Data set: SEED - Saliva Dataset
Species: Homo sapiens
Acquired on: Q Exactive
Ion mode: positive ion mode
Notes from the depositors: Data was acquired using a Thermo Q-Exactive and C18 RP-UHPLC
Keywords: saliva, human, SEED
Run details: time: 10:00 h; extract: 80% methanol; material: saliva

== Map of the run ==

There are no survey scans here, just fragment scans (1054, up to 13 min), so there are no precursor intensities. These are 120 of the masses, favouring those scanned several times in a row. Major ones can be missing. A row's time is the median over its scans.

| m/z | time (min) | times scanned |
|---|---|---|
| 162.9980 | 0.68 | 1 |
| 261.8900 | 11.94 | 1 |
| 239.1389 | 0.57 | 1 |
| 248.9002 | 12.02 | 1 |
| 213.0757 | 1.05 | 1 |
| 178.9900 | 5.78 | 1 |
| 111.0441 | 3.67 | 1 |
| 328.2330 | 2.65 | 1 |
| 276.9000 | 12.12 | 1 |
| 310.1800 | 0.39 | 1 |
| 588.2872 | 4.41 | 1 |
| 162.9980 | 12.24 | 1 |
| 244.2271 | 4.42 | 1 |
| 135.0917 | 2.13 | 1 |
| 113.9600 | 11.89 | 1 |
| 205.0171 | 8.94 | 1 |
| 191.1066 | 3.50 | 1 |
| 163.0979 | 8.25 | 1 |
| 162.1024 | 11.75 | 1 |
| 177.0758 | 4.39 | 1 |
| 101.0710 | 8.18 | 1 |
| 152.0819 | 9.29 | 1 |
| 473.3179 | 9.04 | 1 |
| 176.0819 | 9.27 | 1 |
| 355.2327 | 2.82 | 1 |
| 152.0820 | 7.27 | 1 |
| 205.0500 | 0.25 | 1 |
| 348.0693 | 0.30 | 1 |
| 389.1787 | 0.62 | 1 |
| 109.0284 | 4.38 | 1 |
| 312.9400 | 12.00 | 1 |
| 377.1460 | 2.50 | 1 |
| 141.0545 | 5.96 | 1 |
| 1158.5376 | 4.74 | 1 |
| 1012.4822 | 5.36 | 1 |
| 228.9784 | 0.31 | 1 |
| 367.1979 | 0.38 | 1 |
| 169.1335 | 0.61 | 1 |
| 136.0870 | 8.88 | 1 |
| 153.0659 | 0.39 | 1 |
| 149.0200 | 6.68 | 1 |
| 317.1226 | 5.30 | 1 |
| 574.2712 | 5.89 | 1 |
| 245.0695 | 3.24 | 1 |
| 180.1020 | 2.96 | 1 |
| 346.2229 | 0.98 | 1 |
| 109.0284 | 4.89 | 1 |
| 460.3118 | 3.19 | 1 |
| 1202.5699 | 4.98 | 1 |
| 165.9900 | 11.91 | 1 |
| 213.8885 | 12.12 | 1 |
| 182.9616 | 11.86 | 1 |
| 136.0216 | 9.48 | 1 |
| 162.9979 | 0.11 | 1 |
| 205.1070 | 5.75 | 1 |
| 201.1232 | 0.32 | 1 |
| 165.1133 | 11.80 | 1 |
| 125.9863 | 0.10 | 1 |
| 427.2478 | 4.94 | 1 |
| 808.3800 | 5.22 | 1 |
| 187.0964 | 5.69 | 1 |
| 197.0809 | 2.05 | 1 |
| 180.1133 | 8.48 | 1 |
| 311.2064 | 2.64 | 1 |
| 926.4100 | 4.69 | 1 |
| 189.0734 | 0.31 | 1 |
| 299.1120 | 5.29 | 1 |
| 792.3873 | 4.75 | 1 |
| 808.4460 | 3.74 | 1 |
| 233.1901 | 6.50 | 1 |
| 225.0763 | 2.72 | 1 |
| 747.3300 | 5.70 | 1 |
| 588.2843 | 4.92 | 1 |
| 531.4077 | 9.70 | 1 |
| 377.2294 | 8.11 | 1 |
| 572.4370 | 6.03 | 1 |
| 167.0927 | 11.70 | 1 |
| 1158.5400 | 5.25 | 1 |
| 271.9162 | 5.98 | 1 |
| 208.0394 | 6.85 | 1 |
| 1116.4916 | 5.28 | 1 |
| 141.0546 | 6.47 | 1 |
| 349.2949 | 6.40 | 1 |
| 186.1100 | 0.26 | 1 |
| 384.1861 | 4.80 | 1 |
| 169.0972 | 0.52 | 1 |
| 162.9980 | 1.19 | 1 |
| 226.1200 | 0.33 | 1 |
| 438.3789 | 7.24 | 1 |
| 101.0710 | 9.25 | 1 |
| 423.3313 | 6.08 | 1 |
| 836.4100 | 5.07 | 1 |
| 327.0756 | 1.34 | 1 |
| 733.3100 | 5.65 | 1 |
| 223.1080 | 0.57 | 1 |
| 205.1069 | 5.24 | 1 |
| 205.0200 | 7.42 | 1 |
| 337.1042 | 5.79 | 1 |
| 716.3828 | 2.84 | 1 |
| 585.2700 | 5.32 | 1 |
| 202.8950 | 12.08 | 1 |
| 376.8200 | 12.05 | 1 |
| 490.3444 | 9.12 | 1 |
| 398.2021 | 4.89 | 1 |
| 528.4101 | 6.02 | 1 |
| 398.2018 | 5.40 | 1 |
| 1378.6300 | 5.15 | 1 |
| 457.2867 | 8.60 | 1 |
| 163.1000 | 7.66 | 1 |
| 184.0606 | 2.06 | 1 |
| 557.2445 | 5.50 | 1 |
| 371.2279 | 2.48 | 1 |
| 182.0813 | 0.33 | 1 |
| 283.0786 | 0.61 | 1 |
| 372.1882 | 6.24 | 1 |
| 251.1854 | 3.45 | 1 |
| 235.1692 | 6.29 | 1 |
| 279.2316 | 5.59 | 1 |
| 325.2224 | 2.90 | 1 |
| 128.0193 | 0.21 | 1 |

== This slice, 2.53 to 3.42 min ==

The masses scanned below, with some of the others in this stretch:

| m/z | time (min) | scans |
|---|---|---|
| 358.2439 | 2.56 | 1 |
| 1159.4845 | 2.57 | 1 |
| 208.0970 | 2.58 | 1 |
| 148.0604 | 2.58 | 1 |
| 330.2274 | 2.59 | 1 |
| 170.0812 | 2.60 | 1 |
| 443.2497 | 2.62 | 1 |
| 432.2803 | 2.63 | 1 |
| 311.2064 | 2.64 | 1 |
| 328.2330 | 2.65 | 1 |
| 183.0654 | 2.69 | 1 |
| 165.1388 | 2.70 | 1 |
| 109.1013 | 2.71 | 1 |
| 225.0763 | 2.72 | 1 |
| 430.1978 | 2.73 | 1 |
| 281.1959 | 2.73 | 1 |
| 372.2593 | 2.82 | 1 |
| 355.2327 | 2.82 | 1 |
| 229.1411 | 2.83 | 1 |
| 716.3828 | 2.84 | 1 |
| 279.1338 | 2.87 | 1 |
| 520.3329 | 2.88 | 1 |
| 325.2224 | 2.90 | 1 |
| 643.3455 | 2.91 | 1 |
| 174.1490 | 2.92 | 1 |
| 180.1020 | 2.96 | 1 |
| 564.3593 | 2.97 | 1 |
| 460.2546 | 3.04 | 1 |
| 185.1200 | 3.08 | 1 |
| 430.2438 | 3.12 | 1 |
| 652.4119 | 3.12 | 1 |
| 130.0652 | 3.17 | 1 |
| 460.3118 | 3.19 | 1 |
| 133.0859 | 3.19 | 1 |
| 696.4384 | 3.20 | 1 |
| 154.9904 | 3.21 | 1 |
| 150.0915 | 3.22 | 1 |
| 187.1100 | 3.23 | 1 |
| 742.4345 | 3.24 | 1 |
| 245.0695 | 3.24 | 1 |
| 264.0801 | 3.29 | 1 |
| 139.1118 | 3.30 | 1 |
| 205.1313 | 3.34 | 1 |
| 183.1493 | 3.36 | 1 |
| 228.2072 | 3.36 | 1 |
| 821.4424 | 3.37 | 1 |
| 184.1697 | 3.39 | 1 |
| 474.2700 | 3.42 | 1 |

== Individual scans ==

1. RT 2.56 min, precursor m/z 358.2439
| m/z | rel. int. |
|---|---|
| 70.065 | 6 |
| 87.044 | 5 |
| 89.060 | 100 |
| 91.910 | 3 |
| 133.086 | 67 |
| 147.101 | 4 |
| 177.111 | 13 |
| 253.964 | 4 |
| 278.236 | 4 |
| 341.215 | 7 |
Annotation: Likely formula C15H32O8 ([M+NH4]+, ion C15H36NO8+). Estimated probability 0.99.
Peaks:
  87.044 = C4H7O2+
  89.060 = C4H9O2+
  133.086 = C6H13O3+
  177.111 = C8H17O4+

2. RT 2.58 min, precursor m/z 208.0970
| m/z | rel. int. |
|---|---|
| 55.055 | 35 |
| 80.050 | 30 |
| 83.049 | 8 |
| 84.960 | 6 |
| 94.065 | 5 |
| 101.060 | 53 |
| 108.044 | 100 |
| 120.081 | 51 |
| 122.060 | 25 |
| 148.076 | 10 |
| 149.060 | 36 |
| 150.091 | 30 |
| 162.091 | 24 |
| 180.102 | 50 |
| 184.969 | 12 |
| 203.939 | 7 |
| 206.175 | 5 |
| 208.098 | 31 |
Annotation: The ion is C11H14NO3+. Estimated probability 0.99.
Possible structures (probability):
  5-[2-formyl-5-(hydroxymethyl)pyrrol-1-yl]pentanoic acid, O=Cc1ccc(CO)n1CCCCC(=O)O as [M+H-H2O]+ (in silico), p=0.06
  CC(C)C1C(=O)OCc2ccc(C=O)n21 as [M+H]+, p=0.06
  CC(CC(=O)O)Cn1c(C=O)ccc1CO as [M+H-H2O]+ (in silico), p=0.03
  something else, p=0.85
Peaks:
  55.055 = C4H7+
  80.050 = C5H6N+
  83.049 = C5H7O+
  94.065 = C6H8N+
  101.060 = C5H9O2+
  108.044 = C6H6NO+
  120.081 = C8H10N+ loss of C3H4O3
  122.060 = C7H8NO+ loss of C4H6O2
  148.076 = C9H10NO+ loss of C2H4O2
  149.060 = C9H9O2+ loss of C2H5NO
  150.091 = C9H12NO+ loss of C2H2O2
  162.091 = C10H12NO+ loss of CH2O2
  180.102 = C10H14NO2+ loss of CO
  208.098 = C11H14NO3+ (precursor)

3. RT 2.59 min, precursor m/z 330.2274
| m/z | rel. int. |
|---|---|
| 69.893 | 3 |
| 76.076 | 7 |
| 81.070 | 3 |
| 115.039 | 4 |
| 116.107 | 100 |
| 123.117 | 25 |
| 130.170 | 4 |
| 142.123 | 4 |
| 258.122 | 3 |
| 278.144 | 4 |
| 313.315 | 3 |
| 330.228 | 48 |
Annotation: Likely formula C17H31NO5 ([M+H]+, ion C17H32NO5+). Estimated probability 0.95. Class: Fatty Acyls.
Possible structures for C17H31NO5 [M+H]+ (probability):
  COCCN1C(C)(C)CC(OC(=O)CCCC(=O)O)CC1(C)C (in silico), p=0.09
  COCCN1C(C)(C)CC(OC(=O)CCC(=O)OC)CC1(C)C (in silico), p=0.06
  something else, p=0.85
Peaks:
  76.076 = C3H10NO+
  116.107 = C6H14NO+
  123.117 = C9H15+
  142.123 = C8H16NO+
  330.228 = C17H32NO5+ (precursor)

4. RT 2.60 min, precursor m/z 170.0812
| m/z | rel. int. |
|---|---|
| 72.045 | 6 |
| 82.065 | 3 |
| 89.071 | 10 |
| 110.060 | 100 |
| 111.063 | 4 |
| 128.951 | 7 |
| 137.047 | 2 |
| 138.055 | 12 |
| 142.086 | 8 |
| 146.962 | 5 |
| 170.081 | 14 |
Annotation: The ion is C8H12NO3+. Estimated probability 1.00.
Peaks:
  72.045 = C3H6NO+ loss of C5H6O2
  110.060 = C6H8NO+ loss of C2H4O2
  138.055 = C7H8NO2+ loss of CH4O
  142.086 = C7H12NO2+ loss of CO
  170.081 = C8H12NO3+ (precursor)

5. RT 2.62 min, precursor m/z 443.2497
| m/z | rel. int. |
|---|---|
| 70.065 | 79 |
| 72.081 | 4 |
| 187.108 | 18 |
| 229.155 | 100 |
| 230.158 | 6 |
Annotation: Likely formula C20H34N4O7 ([M+H]+, ion C20H35N4O7+). Estimated probability 1.00.
Possible structures for C20H34N4O7 [M+H]+ (probability):
  CC(C)CC(NC(=O)C1CCCN1C(=O)C(NC(=O)C(N)CC(=O)O)C(C)C)C(=O)O (in silico), p=0.07
  CCC(C)C(NC(=O)C1CCCN1C(=O)C(NC(=O)C(N)CC(=O)O)C(C)C)C(=O)O (in silico), p=0.04
  something else, p=0.89
Peaks:
  70.065 = C4H8N+
  72.081 = C4H10N+
  187.108 = C8H15N2O3+
  229.155 = C11H21N2O3+

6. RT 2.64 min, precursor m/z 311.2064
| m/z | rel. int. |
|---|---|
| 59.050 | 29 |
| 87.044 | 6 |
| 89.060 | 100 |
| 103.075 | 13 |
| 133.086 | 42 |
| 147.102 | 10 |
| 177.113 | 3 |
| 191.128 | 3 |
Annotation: Likely formula C14H30O7 ([M+H]+, ion C14H31O7+). Estimated probability 0.99.
Possible structures for C14H30O7 [M+H]+ (probability):
  CC(O)COC(C)COCCOCCOCCOCCO (in silico), p=0.08
  CC(CO)OCC(C)OCCOCCOCCOCCO (in silico), p=0.07
  CC(O)COCCOCCOCCOCCOCC(C)O (in silico), p=0.03
  something else, p=0.82
Peaks:
  59.050 = C3H7O+
  87.044 = C4H7O2+
  89.060 = C4H9O2+
  103.075 = C5H11O2+
  133.086 = C6H13O3+
  147.102 = C7H15O3+

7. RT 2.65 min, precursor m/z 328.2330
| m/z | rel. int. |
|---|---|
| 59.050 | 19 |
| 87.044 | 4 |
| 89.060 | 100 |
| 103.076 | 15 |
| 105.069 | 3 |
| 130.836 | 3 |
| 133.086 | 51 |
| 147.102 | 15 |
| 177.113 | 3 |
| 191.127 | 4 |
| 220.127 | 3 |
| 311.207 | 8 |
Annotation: Appears at about the same time as scan 6, and the two masses fit one molecule, C14H30O7, as [M+H]+ there and [M+NH4]+ here. [M+NH4]+ of C14H30O7; best candidate, uncertain: COCCOCCOCCOCCOCCOCCOC. Estimated probability 0.60.
Possible structures for C14H30O7 [M+NH4]+ (probability):
  COCCOCCOCCOCCOCCOCCOC, p=0.60
  something else, p=0.40
Peaks:
  59.050 = C3H7O+
  87.044 = C4H7O2+
  89.060 = C4H9O2+
  103.076 = C5H11O2+
  133.086 = C6H13O3+
  147.102 = C7H15O3+
  311.207 = C14H31O7+ loss of NH3

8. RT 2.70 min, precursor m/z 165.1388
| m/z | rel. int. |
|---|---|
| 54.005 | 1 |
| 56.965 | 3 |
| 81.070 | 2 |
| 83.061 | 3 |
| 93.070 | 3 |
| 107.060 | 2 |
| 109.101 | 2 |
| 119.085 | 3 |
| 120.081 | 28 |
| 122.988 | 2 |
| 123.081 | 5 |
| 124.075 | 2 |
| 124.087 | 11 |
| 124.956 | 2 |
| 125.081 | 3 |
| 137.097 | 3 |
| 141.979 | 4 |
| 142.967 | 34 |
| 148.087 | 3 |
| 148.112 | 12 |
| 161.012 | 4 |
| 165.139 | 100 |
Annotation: Likely formula C10H16N2 ([M+H]+, ion C10H17N2+).

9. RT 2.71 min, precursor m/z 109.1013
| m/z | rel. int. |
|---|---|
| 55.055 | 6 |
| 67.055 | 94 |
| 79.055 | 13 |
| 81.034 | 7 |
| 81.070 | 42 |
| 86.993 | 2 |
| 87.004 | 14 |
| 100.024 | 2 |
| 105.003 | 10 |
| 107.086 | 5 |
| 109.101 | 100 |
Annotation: The ion is C8H13+. Estimated probability 1.00.
Peaks:
  55.055 = C4H7+ loss of C4H6
  67.055 = C5H7+ loss of C3H6
  79.055 = C6H7+ loss of C2H6
  81.070 = C6H9+ loss of C2H4
  109.101 = C8H13+ (precursor)

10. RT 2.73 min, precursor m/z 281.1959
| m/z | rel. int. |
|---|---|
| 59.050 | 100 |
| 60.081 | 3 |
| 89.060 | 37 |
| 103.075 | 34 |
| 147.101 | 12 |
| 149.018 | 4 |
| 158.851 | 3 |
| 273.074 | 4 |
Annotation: Likely formula C13H28O6 ([M+H]+, ion C13H29O6+). Estimated probability 0.99.
Peaks:
  59.050 = C3H7O+
  89.060 = C4H9O2+
  103.075 = C5H11O2+
  147.101 = C7H15O3+

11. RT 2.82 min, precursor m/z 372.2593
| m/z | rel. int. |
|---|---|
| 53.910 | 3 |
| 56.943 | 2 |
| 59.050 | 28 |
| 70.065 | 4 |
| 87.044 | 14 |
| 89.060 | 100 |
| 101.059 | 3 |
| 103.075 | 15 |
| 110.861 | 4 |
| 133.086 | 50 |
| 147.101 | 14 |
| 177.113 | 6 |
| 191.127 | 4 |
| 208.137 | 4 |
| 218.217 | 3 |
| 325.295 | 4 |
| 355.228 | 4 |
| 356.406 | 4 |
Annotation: Likely formula C16H34O8 ([M+NH4]+, ion C16H38NO8+). Estimated probability 0.99.
Possible structures for C16H34O8 [M+NH4]+ (probability):
  COCCOCCOCCOCCOCCOCCOCCOC, p=0.08
  CC(O)COC(C)COCCOCCOCCOCCOCCO (in silico), p=0.06
  OCCCOCCOCCOCCOCCOCCOCCCO, p=0.04
  something else, p=0.82
Peaks:
  59.050 = C3H7O+
  87.044 = C4H7O2+
  89.060 = C4H9O2+
  103.075 = C5H11O2+
  133.086 = C6H13O3+
  147.101 = C7H15O3+
  177.113 = C8H17O4+
  191.127 = C9H19O4+

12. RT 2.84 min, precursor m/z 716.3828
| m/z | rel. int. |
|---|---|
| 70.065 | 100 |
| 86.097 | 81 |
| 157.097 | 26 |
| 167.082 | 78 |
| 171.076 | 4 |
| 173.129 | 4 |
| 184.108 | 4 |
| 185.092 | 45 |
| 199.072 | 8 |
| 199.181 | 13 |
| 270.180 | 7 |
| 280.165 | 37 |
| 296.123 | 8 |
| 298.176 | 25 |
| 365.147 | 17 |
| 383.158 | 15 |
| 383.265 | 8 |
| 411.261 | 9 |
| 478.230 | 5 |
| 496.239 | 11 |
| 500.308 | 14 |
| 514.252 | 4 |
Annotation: Likely formula C31H53N7O12 ([M+H]+, ion C31H54N7O12+). Estimated probability 0.98.
Peaks:
  70.065 = C4H8N+
  86.097 = C5H12N+
  157.097 = C7H13N2O2+
  167.082 = C8H11N2O2+
  171.076 = C7H11N2O3+
  184.108 = C8H14N3O2+
  185.092 = C8H13N2O3+
  199.072 = C8H11N2O4+
  199.181 = C11H23N2O+
  280.165 = C14H22N3O3+
  298.176 = C14H24N3O4+
  365.147 = C16H21N4O6+
  411.261 = C20H35N4O5+
  478.230 = C22H32N5O7+

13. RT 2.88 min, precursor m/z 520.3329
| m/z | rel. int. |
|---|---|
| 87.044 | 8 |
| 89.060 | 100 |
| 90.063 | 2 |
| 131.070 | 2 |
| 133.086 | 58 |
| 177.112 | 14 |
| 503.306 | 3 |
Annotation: [M+NH4]+, C22H46O12, OCCOCCOCCOCCOCCOCCOCCOCCOCCOCCOCCO, undecaethylene glycol [level 2] Isomers are not excluded.
Peaks:
  87.044 = C4H7O2+
  89.060 = C4H9O2+
  131.070 = C6H11O3+
  133.086 = C6H13O3+
  177.112 = C8H17O4+
  503.306 = C22H47O12+ loss of NH3

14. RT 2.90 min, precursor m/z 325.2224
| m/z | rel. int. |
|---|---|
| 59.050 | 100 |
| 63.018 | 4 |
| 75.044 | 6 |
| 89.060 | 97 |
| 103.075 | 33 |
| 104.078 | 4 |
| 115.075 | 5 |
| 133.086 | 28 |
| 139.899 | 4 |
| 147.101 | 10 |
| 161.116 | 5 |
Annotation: Likely formula C15H32O7 ([M+H]+, ion C15H33O7+). Estimated probability 0.98. Class: Organooxygen compounds.
Possible structures for C15H32O7 [M+H]+ (probability):
  OCCCOCCCOCCCOCCOCCOCCO (in silico), p=0.06
  CCOCCOCCOCCOCCOCCOCCOC, p=0.05
  COCCOCCCOCCOCCOCCOCCOC (in silico), p=0.03
  something else, p=0.86
Peaks:
  59.050 = C3H7O+
  75.044 = C3H7O2+
  89.060 = C4H9O2+
  103.075 = C5H11O2+
  115.075 = C6H11O2+
  133.086 = C6H13O3+
  147.101 = C7H15O3+

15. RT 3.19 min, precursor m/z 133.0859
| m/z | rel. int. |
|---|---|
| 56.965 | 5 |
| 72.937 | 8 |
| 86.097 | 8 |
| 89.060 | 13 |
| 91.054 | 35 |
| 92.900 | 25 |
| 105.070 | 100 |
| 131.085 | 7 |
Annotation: The ion is C6H13O3+. A better scan would help confirm this. Some main peaks are unassigned, so the spectrum may be mixed.

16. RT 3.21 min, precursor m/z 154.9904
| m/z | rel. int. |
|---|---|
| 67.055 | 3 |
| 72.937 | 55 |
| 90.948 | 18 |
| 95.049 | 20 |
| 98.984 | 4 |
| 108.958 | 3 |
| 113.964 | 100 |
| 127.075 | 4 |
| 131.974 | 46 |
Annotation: Likely inorganic or metal-containing ion. Estimated probability 0.80.

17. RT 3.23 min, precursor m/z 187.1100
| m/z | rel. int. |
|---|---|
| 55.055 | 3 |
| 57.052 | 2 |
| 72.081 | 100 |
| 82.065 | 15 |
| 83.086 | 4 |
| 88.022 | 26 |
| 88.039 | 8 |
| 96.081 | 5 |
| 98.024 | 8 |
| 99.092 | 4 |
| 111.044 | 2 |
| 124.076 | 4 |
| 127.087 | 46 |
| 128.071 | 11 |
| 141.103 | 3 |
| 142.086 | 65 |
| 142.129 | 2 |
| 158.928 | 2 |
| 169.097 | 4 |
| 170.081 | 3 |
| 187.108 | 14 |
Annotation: Likely formula C8H14N2O3 ([M+H]+, ion C8H15N2O3+). Estimated probability 0.86.
Peaks:
  72.081 = C4H10N+
  82.065 = C5H8N+
  83.086 = C6H11+
  88.039 = C3H6NO2+ loss of C5H9NO
  96.081 = C6H10N+ loss of C2H5NO3
  98.024 = C4H4NO2+ loss of C4H11NO
  99.092 = C5H11N2+ loss of C3H4O3
  124.076 = C7H10NO+ loss of CH5NO2
  127.087 = C6H11N2O+ loss of C2H4O2
  128.071 = C6H10NO2+ loss of C2H5NO
  142.086 = C7H12NO2+ loss of CH3NO
  169.097 = C8H13N2O2+ loss of H2O
  187.108 = C8H15N2O3+ (precursor)

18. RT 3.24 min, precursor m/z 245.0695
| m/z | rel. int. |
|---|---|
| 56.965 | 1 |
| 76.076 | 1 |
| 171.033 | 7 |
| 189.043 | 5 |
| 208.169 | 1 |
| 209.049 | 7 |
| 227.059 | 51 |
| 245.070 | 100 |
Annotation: Likely metal adduct ion. Estimated probability 0.92.

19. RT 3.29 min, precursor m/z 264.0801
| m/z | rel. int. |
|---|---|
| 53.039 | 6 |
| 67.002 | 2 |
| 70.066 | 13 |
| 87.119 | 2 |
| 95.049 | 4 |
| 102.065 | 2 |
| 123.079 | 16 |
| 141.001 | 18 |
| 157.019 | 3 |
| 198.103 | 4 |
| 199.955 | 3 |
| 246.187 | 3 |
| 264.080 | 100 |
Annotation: [M+H]+ of C12H13N3O2S; best candidate, uncertain: N-(4,6-dimethylpyrimidin-2-yl)benzenesulfonamide, Cc1cc(C)nc(NS(=O)(=O)c2ccccc2)n1. Estimated probability 0.64.
Possible structures for C12H13N3O2S [M+H]+ (probability):
  N-(4,6-dimethylpyrimidin-2-yl)benzenesulfonamide, Cc1cc(C)nc(NS(=O)(=O)c2ccccc2)n1, p=0.64
  something else, p=0.36
Peaks:
  53.039 = C4H5+
  70.066 = C4H8N+
  95.049 = C6H7O+
  123.079 = C6H9N3+•
  141.001 = C6H5O2S+
  157.019 = C6H7NO2S+•
  198.103 = C12H12N3+ loss of H2O2S
  264.080 = C12H14N3O2S+ (precursor)

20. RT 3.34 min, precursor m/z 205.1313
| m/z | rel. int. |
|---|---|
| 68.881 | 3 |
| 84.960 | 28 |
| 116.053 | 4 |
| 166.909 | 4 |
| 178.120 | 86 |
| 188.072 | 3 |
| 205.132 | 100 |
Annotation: Ion formula probably C10H18N2NaO+. Estimated probability 0.79.
Peaks:
  178.120 = C9H17NNaO+ loss of HCN
  205.132 = C10H18N2NaO+ (precursor)

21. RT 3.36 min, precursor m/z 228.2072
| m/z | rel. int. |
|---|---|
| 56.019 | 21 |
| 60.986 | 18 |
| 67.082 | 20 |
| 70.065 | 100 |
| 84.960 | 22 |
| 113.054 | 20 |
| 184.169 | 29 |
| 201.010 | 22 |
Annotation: Likely formula C12H25N3O ([M+H]+, ion C12H26N3O+). A better scan would help confirm this. Estimated probability 0.78.
Peaks:
  70.065 = C4H8N+
  184.169 = C11H22NO+ loss of CH4N2

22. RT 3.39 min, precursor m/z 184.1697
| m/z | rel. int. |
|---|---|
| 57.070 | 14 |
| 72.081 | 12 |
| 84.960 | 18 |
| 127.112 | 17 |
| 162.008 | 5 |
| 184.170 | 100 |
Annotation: The ion is C11H22NO+. Estimated probability 0.99.
Peaks:
  57.070 = C4H9+
  72.081 = C4H10N+
  127.112 = C8H15O+ loss of C3H7N
  184.170 = C11H22NO+ (precursor)

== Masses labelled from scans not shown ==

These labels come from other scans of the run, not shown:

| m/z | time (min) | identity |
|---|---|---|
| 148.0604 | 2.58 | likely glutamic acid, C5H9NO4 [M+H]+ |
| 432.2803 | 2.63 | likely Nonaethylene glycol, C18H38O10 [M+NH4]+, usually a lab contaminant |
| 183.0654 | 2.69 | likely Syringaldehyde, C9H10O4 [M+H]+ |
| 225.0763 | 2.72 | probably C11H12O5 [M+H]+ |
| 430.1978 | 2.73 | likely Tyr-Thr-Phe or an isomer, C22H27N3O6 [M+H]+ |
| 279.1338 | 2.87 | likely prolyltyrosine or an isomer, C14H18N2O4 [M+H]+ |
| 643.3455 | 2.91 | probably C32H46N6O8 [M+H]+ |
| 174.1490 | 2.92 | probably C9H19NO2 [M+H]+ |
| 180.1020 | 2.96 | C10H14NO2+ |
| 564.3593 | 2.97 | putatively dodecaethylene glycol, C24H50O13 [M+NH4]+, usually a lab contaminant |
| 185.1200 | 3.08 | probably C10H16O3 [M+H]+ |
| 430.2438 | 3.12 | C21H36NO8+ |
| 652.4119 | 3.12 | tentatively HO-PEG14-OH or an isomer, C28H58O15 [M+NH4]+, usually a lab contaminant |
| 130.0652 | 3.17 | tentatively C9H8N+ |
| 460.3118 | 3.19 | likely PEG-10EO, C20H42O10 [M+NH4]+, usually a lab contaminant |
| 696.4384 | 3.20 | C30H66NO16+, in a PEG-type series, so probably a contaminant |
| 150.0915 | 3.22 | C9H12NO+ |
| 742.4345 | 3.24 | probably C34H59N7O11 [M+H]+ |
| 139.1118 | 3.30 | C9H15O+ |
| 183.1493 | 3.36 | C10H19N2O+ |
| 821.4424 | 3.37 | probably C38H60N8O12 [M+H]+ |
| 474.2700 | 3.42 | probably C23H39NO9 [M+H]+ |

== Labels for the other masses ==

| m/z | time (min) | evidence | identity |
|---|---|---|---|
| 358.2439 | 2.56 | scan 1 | probably C15H32O8 [M+NH4]+ |
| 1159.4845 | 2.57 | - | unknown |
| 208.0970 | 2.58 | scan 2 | C11H14NO3+ |
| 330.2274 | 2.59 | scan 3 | probably C17H31NO5 [M+H]+ |
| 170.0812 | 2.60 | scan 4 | C8H12NO3+ |
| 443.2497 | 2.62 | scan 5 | probably C20H34N4O7 [M+H]+ |
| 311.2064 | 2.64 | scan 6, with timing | probably [M+H]+ of the molecule that gives 328.2330 (tentatively COCCOCCOCCOCCOCCOCCOC), usually a lab contaminant |
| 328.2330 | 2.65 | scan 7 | tentatively COCCOCCOCCOCCOCCOCCOC, C14H30O7 [M+NH4]+, usually a lab contaminant |
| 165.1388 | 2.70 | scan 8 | probably C10H16N2 [M+H]+ |
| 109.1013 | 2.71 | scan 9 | C8H13+ |
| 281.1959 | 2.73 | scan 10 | probably C13H28O6 [M+H]+ |
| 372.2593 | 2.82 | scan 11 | probably C16H34O8 [M+NH4]+ |
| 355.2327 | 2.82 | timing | probably [M+H]+ of the molecule that gives 372.2593 (C16H34O8) |
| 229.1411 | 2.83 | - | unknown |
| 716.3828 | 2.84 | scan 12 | probably C31H53N7O12 [M+H]+ |
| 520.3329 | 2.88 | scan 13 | putatively undecaethylene glycol, C22H46O12 [M+NH4]+, usually a lab contaminant |
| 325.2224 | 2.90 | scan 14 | probably C15H32O7 [M+H]+ |
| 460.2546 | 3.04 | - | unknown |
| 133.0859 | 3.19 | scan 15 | probably C6H13O3+ (the spectrum may be mixed) |
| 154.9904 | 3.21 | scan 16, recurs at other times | probably an inorganic or metal-containing ion (perhaps background, or a peak's tail) |
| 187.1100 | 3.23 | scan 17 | probably C8H14N2O3 [M+H]+ |
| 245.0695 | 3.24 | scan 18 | probably a metal adduct ion |
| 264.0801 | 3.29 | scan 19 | tentatively N-(4,6-dimethylpyrimidin-2-yl)benzenesulfonamide, C12H13N3O2S [M+H]+, often an added standard |
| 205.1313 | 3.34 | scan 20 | tentatively C10H18N2NaO+ |
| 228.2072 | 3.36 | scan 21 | probably C12H25N3O [M+H]+ |
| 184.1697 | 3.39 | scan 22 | C11H22NO+ |

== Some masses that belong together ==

- At 2.65 min, 2 masses probably come from one molecule, tentatively COCCOCCOCCOCCOCCOCCOC (C14H30O7), usually a lab contaminant: 328.2330 [M+NH4]+ and 311.2064 [M+H]+.
- At 2.82 min, 2 masses probably come from one molecule, C16H34O8: 372.2593 [M+NH4]+ and 355.2327 [M+H]+.